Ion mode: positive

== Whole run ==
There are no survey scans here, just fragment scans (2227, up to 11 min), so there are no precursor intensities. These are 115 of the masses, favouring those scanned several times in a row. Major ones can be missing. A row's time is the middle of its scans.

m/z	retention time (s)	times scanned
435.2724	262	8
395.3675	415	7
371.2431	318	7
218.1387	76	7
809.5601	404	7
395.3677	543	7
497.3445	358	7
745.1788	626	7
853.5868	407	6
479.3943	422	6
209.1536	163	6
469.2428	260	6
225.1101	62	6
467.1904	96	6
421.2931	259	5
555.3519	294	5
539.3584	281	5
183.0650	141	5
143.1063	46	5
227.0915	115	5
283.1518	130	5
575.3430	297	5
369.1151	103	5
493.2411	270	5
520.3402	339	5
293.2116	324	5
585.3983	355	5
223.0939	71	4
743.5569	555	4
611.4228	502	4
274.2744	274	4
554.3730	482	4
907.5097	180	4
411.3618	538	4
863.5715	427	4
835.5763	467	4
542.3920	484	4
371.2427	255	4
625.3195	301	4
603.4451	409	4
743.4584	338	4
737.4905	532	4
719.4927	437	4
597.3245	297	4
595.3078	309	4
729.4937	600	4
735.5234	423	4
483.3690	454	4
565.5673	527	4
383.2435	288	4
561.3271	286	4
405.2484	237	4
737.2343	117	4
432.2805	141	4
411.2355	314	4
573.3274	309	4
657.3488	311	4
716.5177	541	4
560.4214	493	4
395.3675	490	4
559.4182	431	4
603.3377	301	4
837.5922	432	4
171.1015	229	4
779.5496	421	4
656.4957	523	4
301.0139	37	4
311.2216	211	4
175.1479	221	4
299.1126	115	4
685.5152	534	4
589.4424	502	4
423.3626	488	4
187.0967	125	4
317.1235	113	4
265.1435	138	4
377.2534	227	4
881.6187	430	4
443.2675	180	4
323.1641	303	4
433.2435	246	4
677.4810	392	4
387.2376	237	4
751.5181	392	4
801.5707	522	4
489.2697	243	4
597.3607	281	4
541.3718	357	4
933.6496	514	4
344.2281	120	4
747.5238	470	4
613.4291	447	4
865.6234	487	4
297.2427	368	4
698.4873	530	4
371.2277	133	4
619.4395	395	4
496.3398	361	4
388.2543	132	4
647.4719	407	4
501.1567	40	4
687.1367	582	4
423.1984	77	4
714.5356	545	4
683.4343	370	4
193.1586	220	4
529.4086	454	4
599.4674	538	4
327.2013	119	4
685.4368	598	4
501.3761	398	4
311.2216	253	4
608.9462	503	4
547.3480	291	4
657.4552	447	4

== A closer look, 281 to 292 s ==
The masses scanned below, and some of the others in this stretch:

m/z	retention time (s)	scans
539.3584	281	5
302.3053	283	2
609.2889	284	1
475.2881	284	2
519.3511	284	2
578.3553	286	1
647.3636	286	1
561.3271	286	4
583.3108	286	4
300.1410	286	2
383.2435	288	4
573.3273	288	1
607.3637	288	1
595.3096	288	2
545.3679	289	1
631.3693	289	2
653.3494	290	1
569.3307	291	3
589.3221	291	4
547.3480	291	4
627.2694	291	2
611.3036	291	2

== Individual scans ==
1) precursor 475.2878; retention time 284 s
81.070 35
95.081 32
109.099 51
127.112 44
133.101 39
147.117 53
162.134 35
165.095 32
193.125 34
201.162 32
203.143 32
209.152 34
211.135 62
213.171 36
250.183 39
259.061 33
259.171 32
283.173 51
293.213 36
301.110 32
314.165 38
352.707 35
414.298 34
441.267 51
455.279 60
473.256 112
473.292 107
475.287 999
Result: Small ions: 147.117 C11H15+, 133.101 C10H13+, 127.112 C8H15O+, 81.070 C6H9+.

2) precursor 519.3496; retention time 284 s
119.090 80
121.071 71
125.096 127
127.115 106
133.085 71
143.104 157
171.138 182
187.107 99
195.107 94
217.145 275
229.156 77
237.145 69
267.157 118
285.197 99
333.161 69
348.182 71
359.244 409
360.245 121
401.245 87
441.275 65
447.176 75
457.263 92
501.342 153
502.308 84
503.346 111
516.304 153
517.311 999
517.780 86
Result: Small ions: 171.138 C10H19O2+, 125.096 C8H13O+.

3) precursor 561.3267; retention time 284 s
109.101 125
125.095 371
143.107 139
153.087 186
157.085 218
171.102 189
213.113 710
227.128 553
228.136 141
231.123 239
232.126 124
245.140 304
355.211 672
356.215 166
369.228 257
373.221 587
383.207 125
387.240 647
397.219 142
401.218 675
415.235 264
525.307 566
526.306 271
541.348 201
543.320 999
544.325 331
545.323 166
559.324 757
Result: Ion formula C28H49O11+; adduct and structure open. This scan alone may not settle the call.

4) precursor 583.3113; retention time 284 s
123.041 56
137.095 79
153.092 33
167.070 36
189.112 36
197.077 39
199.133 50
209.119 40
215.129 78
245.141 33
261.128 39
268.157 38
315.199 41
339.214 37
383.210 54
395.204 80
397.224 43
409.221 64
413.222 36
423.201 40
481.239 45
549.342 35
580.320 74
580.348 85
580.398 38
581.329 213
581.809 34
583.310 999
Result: Ion formula probably C28H48NaO11+. Another ion of the same compound would help confirm this.

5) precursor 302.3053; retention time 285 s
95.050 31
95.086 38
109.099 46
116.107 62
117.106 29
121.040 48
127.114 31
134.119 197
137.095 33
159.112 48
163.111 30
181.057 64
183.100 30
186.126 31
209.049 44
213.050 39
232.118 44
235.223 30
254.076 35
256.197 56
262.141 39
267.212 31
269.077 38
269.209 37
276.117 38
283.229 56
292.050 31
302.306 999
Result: Ion formula probably C18H40NO2+.

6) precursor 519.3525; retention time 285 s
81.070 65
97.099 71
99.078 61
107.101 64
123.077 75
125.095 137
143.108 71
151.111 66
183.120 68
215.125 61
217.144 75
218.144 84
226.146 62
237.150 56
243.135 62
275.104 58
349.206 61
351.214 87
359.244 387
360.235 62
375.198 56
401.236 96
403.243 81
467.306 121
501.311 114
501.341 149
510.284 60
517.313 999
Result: Neutral losses: H2O to 501.341. Ion formula probably C27H51O9+. This scan alone may not settle the call.

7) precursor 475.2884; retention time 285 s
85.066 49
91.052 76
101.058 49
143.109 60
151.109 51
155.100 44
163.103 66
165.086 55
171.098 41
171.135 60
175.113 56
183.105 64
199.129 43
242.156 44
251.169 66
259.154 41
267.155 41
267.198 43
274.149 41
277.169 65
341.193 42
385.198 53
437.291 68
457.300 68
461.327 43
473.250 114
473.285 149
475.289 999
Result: Ion formula probably C22H44NaO9+. Another ion of the same compound would help confirm this.

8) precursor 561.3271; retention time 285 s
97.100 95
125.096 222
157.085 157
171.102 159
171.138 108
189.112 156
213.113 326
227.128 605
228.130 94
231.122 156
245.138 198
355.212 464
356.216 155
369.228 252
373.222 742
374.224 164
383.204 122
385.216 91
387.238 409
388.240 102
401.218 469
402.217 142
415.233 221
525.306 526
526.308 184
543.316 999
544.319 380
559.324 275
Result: Neutral losses: H2O to 543.316, 2 H2O to 525.306. Small ions: 171.138 C10H19O2+, 125.096 C8H13O+, 97.100 C7H13+. Tentative formulas, best first: C29H45N4O7+, score 0.29.

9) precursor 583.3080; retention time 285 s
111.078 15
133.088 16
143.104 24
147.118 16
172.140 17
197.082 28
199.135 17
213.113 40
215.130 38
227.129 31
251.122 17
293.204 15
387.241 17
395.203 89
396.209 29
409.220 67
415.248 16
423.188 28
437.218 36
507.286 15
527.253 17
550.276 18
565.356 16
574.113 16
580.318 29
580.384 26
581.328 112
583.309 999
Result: Ion formula C28H48NaO11+; adduct and structure open. Another ion of the same compound would help confirm this.

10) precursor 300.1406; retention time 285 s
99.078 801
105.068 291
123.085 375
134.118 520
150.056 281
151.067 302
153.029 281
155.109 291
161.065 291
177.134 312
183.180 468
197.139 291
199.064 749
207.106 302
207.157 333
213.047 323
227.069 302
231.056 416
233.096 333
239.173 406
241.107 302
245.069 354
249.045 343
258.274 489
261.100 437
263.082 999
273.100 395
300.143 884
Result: Small ions: 134.118 C6H16NO2+.

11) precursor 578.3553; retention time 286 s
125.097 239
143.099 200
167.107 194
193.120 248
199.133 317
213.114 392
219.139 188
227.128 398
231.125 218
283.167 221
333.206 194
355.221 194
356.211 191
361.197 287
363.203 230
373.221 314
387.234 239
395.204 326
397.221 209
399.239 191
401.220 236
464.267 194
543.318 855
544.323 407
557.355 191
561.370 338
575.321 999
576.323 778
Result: Neutral losses: H2O + NH3 to 543.318. Ion formula probably C28H52NO11+. This scan alone may not settle the call.

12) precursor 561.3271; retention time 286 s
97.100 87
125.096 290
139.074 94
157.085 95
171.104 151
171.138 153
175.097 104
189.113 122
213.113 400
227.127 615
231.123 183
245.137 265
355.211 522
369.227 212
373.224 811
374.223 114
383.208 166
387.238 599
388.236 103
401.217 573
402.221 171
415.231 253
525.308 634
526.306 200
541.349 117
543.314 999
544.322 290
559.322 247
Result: Neutral losses: H2O to 543.314. Small ions: 171.138 C10H19O2+, 125.096 C8H13O+. Tentative formulas, best first: C29H45N4O7+, score 0.21.

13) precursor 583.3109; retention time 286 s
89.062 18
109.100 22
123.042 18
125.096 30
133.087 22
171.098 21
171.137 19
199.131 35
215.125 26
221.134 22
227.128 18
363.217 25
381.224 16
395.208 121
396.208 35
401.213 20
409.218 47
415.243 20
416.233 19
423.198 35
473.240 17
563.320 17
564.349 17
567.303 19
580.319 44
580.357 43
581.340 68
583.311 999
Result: Ion formula probably C28H48NaO11+. Another ion of the same compound would help confirm this.

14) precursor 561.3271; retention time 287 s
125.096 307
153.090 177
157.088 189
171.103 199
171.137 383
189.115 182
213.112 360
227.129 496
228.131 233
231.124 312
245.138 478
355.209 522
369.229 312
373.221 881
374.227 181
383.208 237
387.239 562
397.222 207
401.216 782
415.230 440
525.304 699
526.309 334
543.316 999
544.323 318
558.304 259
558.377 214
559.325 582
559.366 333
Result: Neutral losses: H2O to 543.316, 2 H2O to 525.304. Ion formula probably C28H49O11+.

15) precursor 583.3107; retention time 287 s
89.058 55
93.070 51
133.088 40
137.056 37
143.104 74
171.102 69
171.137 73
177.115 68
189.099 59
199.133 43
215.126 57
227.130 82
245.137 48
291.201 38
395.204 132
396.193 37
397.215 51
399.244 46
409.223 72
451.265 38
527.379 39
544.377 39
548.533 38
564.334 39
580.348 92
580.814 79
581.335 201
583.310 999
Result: Ion formula probably C28H48NaO11+. Another ion of the same compound would help confirm this.

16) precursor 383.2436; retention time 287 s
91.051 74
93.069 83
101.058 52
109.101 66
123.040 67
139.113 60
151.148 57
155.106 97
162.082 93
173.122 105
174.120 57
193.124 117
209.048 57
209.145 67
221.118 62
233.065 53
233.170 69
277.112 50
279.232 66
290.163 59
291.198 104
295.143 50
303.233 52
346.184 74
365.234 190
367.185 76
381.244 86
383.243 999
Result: Small ions: 155.106 C9H15O2+, 151.148 C11H19+, 109.101 C8H13+, 93.069 C7H9+.

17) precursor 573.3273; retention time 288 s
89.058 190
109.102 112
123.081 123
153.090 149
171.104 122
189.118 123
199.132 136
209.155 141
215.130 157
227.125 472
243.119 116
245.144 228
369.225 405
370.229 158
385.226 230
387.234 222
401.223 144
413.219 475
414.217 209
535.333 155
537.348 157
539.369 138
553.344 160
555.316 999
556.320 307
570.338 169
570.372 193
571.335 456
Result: Neutral losses: H2O to 555.316.

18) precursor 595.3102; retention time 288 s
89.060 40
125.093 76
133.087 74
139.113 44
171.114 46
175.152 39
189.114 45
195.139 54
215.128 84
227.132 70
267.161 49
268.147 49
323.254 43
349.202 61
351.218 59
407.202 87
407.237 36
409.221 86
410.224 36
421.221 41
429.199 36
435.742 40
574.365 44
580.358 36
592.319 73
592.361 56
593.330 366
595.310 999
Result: Small ions: 89.060 C4H9O2+.

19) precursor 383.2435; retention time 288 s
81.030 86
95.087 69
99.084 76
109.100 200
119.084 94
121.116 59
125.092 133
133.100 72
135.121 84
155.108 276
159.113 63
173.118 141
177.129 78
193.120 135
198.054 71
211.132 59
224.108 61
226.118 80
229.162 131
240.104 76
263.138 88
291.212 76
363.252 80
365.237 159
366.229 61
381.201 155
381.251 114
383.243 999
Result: Ion formula probably C21H35O6+. The call may need more than this one scan.

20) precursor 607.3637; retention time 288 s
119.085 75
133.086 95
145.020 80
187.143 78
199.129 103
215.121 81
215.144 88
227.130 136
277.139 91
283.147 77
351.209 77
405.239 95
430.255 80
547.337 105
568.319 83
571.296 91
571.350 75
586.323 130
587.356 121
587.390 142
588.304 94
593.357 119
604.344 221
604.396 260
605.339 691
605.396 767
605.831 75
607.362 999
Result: Ion formula probably C28H56NaO12+. Another ion of the same compound would help confirm this. Some main peaks are unassigned, so the spectrum may be mixed.

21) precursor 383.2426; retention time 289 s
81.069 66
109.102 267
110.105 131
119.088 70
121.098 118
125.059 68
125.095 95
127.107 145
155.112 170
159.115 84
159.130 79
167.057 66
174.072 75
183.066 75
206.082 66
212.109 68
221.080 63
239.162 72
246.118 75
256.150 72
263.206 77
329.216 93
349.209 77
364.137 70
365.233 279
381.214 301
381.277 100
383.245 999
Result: Small ions: 125.095 C8H13O+, 125.059 C7H9O2+, 81.069 C6H9+.

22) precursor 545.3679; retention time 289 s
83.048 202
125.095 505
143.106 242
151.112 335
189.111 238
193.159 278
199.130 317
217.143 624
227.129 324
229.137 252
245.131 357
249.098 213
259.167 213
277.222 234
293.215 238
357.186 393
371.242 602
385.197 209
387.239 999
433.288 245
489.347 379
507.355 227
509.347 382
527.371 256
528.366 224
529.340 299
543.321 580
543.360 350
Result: Not annotated.

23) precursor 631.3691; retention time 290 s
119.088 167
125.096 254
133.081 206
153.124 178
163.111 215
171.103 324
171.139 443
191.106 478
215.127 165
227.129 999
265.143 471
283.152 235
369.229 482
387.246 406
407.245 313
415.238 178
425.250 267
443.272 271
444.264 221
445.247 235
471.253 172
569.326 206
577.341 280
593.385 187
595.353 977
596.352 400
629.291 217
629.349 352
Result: Ion formula probably C32H55O12+. This scan alone may not settle the call.

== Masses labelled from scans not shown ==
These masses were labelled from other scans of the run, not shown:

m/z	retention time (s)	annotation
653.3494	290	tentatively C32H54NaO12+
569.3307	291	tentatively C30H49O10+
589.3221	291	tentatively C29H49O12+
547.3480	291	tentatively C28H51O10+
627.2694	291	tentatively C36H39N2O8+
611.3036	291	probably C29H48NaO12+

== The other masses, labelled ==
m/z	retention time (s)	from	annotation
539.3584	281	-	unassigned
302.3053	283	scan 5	tentatively C18H40NO2+
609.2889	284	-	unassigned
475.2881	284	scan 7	tentatively C22H44NaO9+
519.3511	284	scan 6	tentatively C27H51O9+
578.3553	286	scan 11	tentatively C28H52NO11+
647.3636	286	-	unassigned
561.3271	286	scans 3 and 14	probably C28H49O11+
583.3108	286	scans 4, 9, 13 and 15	tentatively C28H48NaO11+
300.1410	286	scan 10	unassigned
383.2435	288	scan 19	tentatively C21H35O6+
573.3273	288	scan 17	unassigned
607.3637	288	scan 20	tentatively C28H56NaO12+ (the spectrum may be mixed)
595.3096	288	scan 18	unassigned
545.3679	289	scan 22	unassigned
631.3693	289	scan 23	tentatively C32H55O12+